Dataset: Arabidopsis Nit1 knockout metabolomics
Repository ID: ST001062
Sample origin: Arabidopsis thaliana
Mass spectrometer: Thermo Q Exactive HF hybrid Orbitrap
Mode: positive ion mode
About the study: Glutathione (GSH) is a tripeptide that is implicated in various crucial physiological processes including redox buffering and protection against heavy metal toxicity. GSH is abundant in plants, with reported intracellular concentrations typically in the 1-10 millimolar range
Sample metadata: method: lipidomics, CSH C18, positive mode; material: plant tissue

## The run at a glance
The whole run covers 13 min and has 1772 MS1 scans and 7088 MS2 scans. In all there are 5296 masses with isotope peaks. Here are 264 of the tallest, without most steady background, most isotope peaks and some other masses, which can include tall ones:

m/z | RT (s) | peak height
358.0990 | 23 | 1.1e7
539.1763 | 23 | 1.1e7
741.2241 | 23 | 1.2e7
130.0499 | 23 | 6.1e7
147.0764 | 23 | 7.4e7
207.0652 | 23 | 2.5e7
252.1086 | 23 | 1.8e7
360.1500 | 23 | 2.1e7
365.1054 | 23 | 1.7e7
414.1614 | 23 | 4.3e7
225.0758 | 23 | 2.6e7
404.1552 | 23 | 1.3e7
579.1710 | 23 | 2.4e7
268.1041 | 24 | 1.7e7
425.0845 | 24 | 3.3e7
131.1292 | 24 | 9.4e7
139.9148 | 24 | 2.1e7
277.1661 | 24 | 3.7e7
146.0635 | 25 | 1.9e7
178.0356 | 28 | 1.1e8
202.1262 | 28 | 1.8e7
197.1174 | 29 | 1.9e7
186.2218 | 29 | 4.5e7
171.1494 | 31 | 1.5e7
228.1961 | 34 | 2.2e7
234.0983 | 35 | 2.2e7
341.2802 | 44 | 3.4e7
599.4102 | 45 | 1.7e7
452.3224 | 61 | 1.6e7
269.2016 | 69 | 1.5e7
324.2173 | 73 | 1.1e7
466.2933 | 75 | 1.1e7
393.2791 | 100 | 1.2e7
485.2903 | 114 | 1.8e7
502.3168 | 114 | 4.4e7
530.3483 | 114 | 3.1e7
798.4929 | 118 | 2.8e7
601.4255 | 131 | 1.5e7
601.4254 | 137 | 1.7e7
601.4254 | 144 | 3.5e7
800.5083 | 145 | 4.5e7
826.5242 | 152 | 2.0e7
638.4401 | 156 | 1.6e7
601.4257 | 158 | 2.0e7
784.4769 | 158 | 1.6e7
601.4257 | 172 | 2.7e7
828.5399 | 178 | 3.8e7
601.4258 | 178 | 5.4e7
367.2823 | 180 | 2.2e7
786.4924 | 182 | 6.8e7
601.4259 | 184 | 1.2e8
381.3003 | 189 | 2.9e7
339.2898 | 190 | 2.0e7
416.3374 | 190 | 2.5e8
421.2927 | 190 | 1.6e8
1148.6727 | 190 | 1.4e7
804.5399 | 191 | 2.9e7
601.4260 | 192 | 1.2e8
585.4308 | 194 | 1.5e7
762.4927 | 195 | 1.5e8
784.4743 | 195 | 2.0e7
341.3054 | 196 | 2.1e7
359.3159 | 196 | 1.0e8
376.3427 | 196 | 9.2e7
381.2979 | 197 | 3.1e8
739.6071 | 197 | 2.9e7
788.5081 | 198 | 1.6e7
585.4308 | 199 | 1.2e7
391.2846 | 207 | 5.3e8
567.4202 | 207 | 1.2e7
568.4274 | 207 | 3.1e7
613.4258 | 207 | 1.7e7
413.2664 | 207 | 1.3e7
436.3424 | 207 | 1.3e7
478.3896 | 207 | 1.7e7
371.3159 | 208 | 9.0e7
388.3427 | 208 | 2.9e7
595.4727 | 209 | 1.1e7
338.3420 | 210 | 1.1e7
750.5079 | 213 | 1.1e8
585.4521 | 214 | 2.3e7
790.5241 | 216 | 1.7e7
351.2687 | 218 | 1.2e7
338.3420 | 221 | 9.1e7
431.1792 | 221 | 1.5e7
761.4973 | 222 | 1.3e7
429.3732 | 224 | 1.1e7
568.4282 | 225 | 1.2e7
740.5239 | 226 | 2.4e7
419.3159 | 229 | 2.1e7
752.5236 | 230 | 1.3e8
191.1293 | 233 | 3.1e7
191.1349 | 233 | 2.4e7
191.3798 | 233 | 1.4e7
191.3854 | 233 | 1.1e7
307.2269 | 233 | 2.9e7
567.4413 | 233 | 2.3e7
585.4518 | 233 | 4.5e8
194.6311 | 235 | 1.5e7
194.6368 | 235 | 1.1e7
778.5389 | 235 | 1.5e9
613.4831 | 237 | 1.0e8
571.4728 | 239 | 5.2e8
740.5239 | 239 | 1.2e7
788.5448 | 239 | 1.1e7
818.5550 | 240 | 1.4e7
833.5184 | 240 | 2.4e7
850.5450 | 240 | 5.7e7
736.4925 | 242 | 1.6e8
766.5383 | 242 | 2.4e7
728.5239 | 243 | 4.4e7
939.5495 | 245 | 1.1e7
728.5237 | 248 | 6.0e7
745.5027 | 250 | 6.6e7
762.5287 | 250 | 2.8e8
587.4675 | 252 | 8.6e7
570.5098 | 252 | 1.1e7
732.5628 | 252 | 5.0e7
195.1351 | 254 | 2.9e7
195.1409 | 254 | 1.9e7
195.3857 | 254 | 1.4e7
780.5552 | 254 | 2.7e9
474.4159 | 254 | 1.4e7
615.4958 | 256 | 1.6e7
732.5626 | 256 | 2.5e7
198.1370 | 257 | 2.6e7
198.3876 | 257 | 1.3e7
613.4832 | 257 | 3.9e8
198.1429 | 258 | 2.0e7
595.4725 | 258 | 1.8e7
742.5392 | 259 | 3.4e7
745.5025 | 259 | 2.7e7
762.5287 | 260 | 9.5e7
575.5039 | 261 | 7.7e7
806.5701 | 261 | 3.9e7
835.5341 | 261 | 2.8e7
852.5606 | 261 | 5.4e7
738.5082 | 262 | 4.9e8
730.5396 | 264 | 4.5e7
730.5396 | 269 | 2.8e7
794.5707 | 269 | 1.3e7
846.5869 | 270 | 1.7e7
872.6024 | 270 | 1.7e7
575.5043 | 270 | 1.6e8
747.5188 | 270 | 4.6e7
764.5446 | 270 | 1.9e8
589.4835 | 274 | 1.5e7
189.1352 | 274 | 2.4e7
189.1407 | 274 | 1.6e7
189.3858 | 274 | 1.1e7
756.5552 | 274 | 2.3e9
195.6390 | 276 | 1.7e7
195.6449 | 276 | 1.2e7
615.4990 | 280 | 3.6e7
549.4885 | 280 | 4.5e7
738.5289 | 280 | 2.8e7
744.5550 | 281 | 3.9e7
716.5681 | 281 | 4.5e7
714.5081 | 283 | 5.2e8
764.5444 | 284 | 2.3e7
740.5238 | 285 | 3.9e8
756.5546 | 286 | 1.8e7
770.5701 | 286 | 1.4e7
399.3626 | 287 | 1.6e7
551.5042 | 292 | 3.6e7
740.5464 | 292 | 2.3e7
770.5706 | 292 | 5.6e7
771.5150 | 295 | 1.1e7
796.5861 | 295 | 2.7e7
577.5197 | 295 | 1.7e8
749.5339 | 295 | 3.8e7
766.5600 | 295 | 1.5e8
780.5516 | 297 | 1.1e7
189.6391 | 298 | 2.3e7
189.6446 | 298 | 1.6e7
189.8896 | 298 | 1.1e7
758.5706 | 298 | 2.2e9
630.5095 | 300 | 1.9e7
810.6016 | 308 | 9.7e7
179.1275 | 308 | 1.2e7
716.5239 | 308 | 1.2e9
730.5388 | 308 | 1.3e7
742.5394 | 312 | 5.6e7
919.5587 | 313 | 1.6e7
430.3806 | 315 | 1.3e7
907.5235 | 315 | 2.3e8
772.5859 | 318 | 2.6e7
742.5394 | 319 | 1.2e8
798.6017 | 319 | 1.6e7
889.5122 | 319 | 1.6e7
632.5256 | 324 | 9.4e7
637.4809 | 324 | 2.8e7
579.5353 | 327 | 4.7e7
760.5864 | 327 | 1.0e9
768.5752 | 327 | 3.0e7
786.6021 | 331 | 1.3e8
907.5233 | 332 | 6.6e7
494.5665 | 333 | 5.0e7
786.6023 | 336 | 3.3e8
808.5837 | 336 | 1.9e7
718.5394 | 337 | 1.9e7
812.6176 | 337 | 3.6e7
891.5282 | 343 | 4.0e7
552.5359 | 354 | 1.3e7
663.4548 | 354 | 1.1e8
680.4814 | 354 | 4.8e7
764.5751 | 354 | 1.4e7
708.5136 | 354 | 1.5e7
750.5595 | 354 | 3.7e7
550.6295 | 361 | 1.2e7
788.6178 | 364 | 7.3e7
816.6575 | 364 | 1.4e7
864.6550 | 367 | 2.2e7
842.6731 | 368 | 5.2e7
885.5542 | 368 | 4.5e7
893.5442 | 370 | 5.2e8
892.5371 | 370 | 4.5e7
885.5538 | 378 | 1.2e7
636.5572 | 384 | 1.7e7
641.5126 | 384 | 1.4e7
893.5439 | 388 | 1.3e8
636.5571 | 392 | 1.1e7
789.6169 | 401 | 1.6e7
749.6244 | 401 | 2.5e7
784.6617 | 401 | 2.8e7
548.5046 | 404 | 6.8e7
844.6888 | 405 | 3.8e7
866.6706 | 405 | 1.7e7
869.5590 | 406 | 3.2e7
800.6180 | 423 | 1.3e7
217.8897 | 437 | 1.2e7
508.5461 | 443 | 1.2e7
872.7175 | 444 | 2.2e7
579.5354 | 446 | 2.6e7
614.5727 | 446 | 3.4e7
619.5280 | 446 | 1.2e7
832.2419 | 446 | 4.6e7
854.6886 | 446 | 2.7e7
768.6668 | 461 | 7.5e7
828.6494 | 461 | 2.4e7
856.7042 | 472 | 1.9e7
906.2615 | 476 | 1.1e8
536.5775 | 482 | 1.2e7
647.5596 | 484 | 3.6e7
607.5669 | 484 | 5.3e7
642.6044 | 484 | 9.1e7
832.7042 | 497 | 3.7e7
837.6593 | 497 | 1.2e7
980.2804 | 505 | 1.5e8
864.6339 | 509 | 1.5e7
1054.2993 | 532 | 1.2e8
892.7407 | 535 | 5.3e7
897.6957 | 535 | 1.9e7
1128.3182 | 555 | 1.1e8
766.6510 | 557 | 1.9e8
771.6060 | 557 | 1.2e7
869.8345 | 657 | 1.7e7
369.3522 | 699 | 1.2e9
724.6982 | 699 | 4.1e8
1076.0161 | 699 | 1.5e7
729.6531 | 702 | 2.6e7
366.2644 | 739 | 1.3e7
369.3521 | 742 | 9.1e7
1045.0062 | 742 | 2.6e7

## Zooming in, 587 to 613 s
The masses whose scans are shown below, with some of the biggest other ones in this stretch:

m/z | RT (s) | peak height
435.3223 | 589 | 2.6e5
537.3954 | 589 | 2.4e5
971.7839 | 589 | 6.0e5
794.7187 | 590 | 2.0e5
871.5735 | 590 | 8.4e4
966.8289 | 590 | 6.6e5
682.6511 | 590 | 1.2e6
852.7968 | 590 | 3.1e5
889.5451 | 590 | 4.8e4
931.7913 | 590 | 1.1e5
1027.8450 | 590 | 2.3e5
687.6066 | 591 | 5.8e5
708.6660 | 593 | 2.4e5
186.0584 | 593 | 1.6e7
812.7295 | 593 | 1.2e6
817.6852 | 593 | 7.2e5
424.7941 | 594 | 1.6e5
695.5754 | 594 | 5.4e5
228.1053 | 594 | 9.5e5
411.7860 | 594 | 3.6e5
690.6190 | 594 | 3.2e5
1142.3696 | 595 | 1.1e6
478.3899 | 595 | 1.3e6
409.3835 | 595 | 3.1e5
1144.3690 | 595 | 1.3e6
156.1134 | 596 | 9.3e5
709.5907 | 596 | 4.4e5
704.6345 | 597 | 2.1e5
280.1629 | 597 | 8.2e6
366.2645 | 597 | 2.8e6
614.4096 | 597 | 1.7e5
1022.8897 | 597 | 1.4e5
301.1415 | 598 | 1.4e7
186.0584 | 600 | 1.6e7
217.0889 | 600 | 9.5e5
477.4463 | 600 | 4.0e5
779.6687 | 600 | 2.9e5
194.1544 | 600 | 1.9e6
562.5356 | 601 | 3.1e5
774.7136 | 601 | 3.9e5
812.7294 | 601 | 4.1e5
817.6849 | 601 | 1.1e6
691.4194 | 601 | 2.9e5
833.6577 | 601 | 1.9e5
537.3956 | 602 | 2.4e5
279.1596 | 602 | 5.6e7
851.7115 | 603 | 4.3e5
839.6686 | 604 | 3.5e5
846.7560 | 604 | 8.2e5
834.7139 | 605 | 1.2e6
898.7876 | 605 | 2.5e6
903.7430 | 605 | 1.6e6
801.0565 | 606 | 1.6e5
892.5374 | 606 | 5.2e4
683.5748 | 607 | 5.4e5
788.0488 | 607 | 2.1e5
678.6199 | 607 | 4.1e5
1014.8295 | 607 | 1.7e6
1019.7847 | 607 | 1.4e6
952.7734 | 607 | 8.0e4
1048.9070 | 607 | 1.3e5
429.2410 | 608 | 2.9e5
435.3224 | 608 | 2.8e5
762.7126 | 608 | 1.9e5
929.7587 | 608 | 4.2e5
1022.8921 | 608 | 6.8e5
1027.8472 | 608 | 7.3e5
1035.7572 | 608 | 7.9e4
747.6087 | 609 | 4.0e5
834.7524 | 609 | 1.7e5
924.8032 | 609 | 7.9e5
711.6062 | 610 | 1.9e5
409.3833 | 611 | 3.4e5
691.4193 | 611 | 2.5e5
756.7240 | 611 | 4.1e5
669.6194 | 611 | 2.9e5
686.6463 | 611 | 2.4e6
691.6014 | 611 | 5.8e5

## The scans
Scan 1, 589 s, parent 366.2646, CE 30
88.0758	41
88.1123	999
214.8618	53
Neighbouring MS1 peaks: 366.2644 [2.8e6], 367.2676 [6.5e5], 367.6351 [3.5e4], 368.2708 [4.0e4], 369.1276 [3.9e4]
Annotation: Ion formula probably C21H36NO4+. Confidence 0.74.
Assigned peaks:
  m/z 88.0758 C4H10NO+
  m/z 88.1123 C5H14N+

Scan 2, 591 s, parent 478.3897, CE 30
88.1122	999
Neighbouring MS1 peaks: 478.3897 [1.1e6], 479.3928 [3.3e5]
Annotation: Ion formula probably C29H52NO4+. Confidence 0.88.
Assigned peaks:
  m/z 88.1122 C5H14N+

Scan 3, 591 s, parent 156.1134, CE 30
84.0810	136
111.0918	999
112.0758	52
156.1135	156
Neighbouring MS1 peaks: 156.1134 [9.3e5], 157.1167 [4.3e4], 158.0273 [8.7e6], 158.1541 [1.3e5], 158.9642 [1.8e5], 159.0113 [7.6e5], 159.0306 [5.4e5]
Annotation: C7H14N3O+; most likely C7H13N3O as [M+H]+. No structure assigned. Confidence 0.71.
Assigned peaks:
  m/z 84.0810 C5H10N+ (C2H4N2O lost)
  m/z 111.0918 C6H11N2+ (CH3NO lost)
  m/z 112.0758 C6H10NO+ (CH4N2 lost)
  m/z 156.1135 C7H14N3O+ (precursor)

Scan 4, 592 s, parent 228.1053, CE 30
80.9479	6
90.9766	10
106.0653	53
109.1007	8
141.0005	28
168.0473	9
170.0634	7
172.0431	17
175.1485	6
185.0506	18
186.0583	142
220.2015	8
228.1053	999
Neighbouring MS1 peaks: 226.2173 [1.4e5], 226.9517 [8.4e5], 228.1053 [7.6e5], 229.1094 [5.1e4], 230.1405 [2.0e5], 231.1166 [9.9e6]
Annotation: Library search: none. Formula candidates: C11H18NO2S+, score 0.78. If right, neutral C11H17NO2S, [M+H]+. Under C11H18NO2S+: assigned product ions: 186.0583 C8H12NO2S+, 172.0431 C7H10NO2S+, 170.0634 C8H12NOS+, 168.0473 C8H10NOS+, 141.0005 C6H5O2S+, 109.1007 C8H13+, 106.0653 C7H8N+. Precursor loses C3H6 to 186.0583, C4H8 to 172.0431.

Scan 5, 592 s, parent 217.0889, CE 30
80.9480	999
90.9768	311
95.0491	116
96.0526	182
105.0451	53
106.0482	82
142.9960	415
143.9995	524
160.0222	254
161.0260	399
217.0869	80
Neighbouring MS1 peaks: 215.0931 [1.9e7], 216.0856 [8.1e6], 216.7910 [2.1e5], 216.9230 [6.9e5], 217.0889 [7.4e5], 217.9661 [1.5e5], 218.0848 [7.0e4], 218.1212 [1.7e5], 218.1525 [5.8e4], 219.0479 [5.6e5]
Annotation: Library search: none. Formula: undetermined. Precursor loses C4H8 to 161.0260. Low-mass fragments fit 95.0491 C6H7O+. The spectrum may be mixed.

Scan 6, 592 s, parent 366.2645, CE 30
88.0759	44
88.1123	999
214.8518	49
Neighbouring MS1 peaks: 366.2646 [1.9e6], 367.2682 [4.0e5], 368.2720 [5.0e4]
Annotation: Ion formula probably C21H36NO4+. Confidence 0.74.
Assigned peaks:
  m/z 88.0759 C4H10NO+
  m/z 88.1123 C5H14N+

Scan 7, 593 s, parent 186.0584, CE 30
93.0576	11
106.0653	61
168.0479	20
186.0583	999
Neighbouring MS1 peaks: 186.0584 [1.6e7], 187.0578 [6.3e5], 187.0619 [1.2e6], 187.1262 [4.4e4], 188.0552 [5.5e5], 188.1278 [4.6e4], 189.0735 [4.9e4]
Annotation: Ion formula probably C8H12NO2S+. The call may need more than this one scan. Confidence 0.82.
Assigned peaks:
  m/z 93.0576 C6H7N+•
  m/z 106.0653 C7H8N+ (CH4O2S lost)
  m/z 168.0479 C8H10NOS+ (H2O lost)
  m/z 186.0583 C8H12NO2S+ (precursor)

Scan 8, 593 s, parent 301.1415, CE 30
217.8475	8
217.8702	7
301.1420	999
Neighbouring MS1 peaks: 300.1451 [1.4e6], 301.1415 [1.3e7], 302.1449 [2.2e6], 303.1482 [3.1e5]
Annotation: Ion formula C16H22NaO4+; adduct and structure open. A better scan would help confirm this.

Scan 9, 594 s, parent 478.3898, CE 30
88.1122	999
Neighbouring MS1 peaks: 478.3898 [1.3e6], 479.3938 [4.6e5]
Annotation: Ion formula probably C29H52NO4+. Confidence 0.74.
Assigned peaks:
  m/z 88.1122 C5H14N+

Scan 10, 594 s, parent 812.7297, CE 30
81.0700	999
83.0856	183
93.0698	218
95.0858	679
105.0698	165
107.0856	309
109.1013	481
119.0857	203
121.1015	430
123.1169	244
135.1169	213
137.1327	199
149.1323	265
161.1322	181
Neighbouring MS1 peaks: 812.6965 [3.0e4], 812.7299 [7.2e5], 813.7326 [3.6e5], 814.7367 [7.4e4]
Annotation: Ion formula probably C56H94NO2+. Confidence 0.55.
Assigned peaks:
  m/z 81.0700 C6H9+
  m/z 83.0856 C6H11+
  m/z 93.0698 C7H9+
  m/z 95.0858 C7H11+
  m/z 105.0698 C8H9+
  m/z 107.0856 C8H11+
  m/z 109.1013 C8H13+
  m/z 119.0857 C9H11+
  m/z 121.1015 C9H13+
  m/z 123.1169 C9H15+
  m/z 135.1169 C10H15+
  m/z 137.1327 C10H17+
  m/z 149.1323 C11H17+
  m/z 161.1322 C12H17+

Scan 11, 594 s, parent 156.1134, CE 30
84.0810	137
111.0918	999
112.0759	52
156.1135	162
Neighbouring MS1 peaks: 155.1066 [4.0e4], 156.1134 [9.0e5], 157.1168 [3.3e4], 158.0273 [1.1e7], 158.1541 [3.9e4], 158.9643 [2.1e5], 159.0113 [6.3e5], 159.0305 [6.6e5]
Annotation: C7H14N3O+; most likely C7H13N3O as [M+H]+. No structure assigned. Confidence 0.71. Class: Carboxylic acids and derivatives.
Assigned peaks:
  m/z 84.0810 C5H10N+ (C2H4N2O lost)
  m/z 111.0918 C6H11N2+ (CH3NO lost)
  m/z 112.0759 C6H10NO+ (CH4N2 lost)
  m/z 156.1135 C7H14N3O+ (precursor)

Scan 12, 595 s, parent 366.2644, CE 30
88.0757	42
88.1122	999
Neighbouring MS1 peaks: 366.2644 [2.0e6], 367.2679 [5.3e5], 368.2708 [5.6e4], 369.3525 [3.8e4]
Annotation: Ion formula probably C21H36NO4+. Confidence 0.76.
Assigned peaks:
  m/z 88.0757 C4H10NO+
  m/z 88.1122 C5H14N+

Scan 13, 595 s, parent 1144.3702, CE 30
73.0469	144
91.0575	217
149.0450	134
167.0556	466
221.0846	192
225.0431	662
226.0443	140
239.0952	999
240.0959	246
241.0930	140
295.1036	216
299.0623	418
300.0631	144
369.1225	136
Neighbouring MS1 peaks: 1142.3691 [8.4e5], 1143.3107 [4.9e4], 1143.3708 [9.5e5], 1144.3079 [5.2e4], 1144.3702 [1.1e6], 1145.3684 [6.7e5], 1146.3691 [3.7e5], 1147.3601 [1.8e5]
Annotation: Likely siloxane background ion. Confidence 0.95.

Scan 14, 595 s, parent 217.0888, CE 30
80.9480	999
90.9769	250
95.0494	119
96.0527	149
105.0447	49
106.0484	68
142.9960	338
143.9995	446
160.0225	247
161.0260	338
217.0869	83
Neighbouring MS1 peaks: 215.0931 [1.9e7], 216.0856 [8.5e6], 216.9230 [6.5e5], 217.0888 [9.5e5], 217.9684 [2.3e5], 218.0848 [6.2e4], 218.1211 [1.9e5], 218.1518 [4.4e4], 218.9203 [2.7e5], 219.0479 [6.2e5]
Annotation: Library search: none. Formula: undetermined. Precursor loses C4H8 to 161.0260. Low-mass fragments fit 95.0494 C6H7O+.

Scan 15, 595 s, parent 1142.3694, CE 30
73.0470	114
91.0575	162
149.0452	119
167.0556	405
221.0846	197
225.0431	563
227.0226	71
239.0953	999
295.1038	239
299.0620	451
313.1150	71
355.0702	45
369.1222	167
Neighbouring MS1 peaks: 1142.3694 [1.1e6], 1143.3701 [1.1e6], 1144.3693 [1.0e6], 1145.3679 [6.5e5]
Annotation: Likely siloxane background ion. Confidence 0.95.

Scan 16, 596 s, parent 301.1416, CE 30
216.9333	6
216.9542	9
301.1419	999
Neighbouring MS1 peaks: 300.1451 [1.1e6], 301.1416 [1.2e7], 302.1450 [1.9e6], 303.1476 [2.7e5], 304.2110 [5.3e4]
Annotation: Ion formula C16H22NaO4+; adduct and structure open. A better scan would help confirm this.

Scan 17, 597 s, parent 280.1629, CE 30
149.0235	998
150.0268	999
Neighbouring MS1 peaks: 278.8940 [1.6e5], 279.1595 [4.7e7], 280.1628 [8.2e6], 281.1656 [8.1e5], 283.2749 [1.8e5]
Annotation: Ion formula C16H23O4+; adduct and structure open. The selected precursor is its M+1 isotope peak.

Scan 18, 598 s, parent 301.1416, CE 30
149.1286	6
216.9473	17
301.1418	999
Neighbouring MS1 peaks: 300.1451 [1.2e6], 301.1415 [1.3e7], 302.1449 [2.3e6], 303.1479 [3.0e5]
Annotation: Ion formula C16H22NaO4+; adduct and structure open. A better scan would help confirm this.

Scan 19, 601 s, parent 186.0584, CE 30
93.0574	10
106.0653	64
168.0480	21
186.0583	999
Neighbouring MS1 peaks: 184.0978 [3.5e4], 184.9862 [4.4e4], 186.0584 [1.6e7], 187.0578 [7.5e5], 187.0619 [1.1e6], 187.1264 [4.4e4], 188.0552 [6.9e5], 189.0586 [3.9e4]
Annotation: Ion formula probably C8H12NO2S+. The call may need more than this one scan. Confidence 0.81.
Assigned peaks:
  m/z 93.0574 C6H7N+•
  m/z 106.0653 C7H8N+ (CH4O2S lost)
  m/z 168.0480 C8H10NOS+ (H2O lost)
  m/z 186.0583 C8H12NO2S+ (precursor)

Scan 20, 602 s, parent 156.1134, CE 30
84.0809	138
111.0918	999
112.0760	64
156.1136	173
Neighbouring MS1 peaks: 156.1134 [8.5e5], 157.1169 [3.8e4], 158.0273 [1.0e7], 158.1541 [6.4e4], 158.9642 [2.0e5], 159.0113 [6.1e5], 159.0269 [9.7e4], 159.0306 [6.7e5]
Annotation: C7H14N3O+; most likely C7H13N3O as [M+H]+. No structure assigned. Confidence 0.71.
Assigned peaks:
  m/z 84.0809 C5H10N+ (C2H4N2O lost)
  m/z 111.0918 C6H11N2+ (CH3NO lost)
  m/z 112.0760 C6H10NO+ (CH4N2 lost)
  m/z 156.1136 C7H14N3O+ (precursor)

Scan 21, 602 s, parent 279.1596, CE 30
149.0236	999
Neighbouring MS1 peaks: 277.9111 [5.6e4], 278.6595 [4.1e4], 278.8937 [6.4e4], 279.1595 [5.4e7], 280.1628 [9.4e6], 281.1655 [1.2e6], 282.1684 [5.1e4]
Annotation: [M+H]+ of C16H22O4; a weak lead is Dibutyl phthalate, CCCCOC(=O)c1ccccc1C(=O)OCCCC or something close to it. Confidence 0.64.
Ranked candidates for C16H22O4 [M+H]+:
  Dibutyl phthalate, CCCCOC(=O)c1ccccc1C(=O)OCCCC 0.48
  Diisobutyl phthalate, CC(C)COC(=O)c1ccccc1C(=O)OCC(C)C 0.07
  Octyl hydrogen phthalate, CCCCCCCCOC(=O)c1ccccc1C(=O)O 0.05
  MEHP, CCCCC(CC)COC(=O)c1ccccc1C(=O)O 0.04
  other 0.36
Assigned peaks:
  m/z 149.0236 C8H5O3+

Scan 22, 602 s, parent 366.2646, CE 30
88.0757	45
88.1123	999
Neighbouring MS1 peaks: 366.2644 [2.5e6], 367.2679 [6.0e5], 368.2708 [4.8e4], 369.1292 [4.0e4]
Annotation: Ion formula probably C21H36NO4+. Confidence 0.76.
Assigned peaks:
  m/z 88.0757 C4H10NO+
  m/z 88.1123 C5H14N+

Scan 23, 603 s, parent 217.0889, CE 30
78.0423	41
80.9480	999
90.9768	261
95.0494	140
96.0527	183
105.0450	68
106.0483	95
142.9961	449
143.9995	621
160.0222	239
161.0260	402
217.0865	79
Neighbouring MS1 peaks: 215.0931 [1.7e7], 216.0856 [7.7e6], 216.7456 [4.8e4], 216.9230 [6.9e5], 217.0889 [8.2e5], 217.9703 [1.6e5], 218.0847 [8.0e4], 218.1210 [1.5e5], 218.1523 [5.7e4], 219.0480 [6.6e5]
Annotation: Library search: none. Formula: undetermined. Precursor loses C4H8 to 161.0260. Low-mass fragments fit 95.0494 C6H7O+.

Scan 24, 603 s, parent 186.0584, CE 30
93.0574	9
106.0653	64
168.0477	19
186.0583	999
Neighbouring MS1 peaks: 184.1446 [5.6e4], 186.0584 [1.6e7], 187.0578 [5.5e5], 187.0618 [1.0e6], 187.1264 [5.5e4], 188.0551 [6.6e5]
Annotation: Ion formula probably C8H12NO2S+. The call may need more than this one scan. Confidence 0.82.
Assigned peaks:
  m/z 93.0574 C6H7N+•
  m/z 106.0653 C7H8N+ (CH4O2S lost)
  m/z 168.0477 C8H10NOS+ (H2O lost)
  m/z 186.0583 C8H12NO2S+ (precursor)

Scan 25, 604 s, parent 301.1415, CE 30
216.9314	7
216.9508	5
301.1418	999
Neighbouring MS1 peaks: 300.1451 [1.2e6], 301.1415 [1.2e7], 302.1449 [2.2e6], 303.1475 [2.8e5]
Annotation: Ion formula C16H22NaO4+; adduct and structure open. A better scan would help confirm this.

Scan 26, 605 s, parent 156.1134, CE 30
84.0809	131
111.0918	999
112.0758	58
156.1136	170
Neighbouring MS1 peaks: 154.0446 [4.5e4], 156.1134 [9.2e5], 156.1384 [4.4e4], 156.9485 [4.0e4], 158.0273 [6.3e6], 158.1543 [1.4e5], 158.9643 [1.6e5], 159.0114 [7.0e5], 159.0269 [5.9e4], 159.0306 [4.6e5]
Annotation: C7H14N3O+; most likely C7H13N3O as [M+H]+. No structure assigned. Confidence 0.71.
Assigned peaks:
  m/z 84.0809 C5H10N+ (C2H4N2O lost)
  m/z 111.0918 C6H11N2+ (CH3NO lost)
  m/z 112.0758 C6H10NO+ (CH4N2 lost)
  m/z 156.1136 C7H14N3O+ (precursor)

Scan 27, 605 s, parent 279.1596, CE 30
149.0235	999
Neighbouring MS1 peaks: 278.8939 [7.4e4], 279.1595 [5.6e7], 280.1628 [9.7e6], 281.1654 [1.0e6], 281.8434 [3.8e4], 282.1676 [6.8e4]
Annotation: [M+H]+ of C16H22O4; a weak lead is Dibutyl phthalate, CCCCOC(=O)c1ccccc1C(=O)OCCCC or something close to it. Confidence 0.64. Class: Benzene and substituted derivatives.
Ranked candidates for C16H22O4 [M+H]+:
  Dibutyl phthalate, CCCCOC(=O)c1ccccc1C(=O)OCCCC 0.48
  Diisobutyl phthalate, CC(C)COC(=O)c1ccccc1C(=O)OCC(C)C 0.07
  Octyl hydrogen phthalate, CCCCCCCCOC(=O)c1ccccc1C(=O)O 0.05
  MEHP, CCCCC(CC)COC(=O)c1ccccc1C(=O)O 0.04
  other 0.36
Assigned peaks:
  m/z 149.0235 C8H5O3+

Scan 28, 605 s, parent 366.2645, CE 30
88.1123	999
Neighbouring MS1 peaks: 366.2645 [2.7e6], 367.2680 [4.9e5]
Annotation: Ion formula probably C21H36NO4+. Confidence 0.76.
Assigned peaks:
  m/z 88.1123 C5H14N+

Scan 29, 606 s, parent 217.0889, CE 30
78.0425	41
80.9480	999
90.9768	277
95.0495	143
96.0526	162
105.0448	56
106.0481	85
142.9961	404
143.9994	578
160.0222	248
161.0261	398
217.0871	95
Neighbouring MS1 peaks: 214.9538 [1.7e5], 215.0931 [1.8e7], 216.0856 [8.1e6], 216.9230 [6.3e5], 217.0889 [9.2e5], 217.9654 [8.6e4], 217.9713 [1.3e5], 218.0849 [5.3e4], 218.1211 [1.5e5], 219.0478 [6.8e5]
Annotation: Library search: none. Formula: undetermined. Precursor loses C4H8 to 161.0261. Low-mass fragments fit 95.0495 C6H7O+.

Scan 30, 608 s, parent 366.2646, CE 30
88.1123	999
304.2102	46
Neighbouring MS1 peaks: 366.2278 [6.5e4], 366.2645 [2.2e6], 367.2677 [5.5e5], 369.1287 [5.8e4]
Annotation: Ion formula probably C21H36NO4+. Confidence 0.68.
Assigned peaks:
  m/z 88.1123 C5H14N+

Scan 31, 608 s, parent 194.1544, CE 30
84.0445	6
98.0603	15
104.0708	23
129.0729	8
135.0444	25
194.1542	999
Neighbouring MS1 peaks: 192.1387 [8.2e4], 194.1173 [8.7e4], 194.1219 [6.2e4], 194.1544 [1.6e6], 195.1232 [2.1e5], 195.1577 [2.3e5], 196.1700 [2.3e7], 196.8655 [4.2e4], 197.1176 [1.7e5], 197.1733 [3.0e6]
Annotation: Ion formula probably C12H20NO+. The call may need more than this one scan.

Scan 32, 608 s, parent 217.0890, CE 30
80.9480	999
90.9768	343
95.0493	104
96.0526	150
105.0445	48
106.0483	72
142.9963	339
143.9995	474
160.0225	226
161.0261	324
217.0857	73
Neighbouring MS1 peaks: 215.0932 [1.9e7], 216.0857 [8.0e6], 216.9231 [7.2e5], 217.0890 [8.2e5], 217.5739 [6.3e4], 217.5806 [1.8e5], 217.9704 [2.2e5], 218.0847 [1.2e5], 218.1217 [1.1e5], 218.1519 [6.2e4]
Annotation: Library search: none. Formula: undetermined. Precursor loses C4H8 to 161.0261. Low-mass fragments fit 95.0493 C6H7O+. The spectrum may be mixed.

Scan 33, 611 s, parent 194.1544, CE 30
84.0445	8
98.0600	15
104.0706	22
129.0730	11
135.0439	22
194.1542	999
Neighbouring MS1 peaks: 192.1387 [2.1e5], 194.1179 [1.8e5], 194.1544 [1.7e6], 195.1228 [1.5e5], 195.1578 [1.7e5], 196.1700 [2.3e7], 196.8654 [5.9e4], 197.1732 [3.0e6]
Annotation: Ion formula probably C12H20NO+. The call may need more than this one scan.

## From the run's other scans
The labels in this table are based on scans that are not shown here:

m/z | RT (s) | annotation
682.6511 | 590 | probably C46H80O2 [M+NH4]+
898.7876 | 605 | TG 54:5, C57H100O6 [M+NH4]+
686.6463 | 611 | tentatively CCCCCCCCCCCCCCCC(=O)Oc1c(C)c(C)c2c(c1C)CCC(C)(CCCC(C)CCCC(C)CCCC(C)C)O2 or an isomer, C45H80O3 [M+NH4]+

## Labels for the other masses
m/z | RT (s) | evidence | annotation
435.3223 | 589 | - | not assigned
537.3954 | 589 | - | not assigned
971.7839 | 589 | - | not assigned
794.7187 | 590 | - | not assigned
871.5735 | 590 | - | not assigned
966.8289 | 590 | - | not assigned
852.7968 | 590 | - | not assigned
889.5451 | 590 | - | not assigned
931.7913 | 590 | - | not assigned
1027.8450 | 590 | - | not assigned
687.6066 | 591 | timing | probably [M+Na]+ of the molecule that gives 682.6511 (C46H80O2)
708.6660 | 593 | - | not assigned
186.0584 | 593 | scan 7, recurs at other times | tentatively C8H12NO2S+ (perhaps background, or a peak's tail)
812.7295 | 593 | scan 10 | tentatively C56H94NO2+
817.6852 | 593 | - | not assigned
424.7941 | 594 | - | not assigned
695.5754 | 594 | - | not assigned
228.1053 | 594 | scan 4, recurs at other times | not assigned (perhaps background, or a peak's tail)
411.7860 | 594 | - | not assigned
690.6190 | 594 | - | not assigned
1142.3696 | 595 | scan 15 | probably a siloxane background ion
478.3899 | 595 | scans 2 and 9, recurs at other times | tentatively C29H52NO4+ (perhaps background, or a peak's tail)
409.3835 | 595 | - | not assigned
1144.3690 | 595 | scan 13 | probably a siloxane background ion
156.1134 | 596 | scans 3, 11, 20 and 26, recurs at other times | probably C7H13N3O [M+H]+ (perhaps background, or a peak's tail)
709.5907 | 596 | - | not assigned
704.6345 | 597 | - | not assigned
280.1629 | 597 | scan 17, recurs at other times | perhaps an isotope peak of C16H23O4+ (perhaps background, or a peak's tail)
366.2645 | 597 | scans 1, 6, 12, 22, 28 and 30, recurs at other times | tentatively C21H36NO4+ (perhaps background, or a peak's tail)
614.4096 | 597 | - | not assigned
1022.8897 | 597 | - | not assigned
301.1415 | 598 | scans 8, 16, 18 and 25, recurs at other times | probably C16H22NaO4+ (perhaps background, or a peak's tail)
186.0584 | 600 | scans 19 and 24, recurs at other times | tentatively C8H12NO2S+ (perhaps background, or a peak's tail)
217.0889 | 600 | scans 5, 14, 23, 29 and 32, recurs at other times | not assigned (perhaps background, or a peak's tail)
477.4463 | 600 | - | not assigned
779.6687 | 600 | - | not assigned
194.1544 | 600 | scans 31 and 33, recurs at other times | tentatively C12H20NO+ (perhaps background, or a peak's tail)
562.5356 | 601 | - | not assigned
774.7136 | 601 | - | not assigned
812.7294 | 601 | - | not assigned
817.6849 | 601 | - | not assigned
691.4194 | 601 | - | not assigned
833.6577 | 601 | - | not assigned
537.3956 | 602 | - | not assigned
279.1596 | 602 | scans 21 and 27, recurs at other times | tentatively Dibutyl phthalate or an isomer, C16H22O4 [M+H]+, usually a lab contaminant (perhaps background, or a peak's tail)
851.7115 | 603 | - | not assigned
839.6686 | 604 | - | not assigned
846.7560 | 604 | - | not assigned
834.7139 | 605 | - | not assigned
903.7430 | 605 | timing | probably [M+Na]+ of the molecule that gives 898.7876 (TG 54:5)
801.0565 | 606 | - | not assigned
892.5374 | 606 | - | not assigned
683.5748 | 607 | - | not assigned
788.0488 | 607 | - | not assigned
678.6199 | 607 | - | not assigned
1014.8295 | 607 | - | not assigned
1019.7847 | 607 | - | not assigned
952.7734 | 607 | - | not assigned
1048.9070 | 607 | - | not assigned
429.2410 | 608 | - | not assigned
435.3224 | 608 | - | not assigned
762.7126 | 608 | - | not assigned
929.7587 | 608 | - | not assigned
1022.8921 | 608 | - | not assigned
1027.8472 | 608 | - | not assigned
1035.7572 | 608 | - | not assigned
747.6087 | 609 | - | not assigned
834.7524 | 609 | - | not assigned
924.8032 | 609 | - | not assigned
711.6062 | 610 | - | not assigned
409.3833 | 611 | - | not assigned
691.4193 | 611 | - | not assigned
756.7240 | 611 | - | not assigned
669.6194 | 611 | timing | probably [M+H]+ of the molecule that gives 686.6463 (C45H80O3)
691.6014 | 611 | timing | probably [M+Na]+ of the molecule that gives 686.6463 (C45H80O3)

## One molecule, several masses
- At 590 s, 2 masses probably come from one molecule, C46H80O2: 682.6511 [M+NH4]+ and 687.6066 [M+Na]+.
- At 605 s, 2 masses probably come from one molecule, TG 54:5 (C57H100O6): 898.7876 [M+NH4]+ and 903.7430 [M+Na]+.
- At 611 s, 3 masses probably come from one molecule, tentatively CCCCCCCCCCCCCCCC(=O)Oc1c(C)c(C)c2c(c1C)CCC(C)(CCCC(C)CCCC(C)CCCC(C)C)O2 or an isomer (C45H80O3): 686.6463 [M+NH4]+, 669.6194 [M+H]+ and 691.6014 [M+Na]+.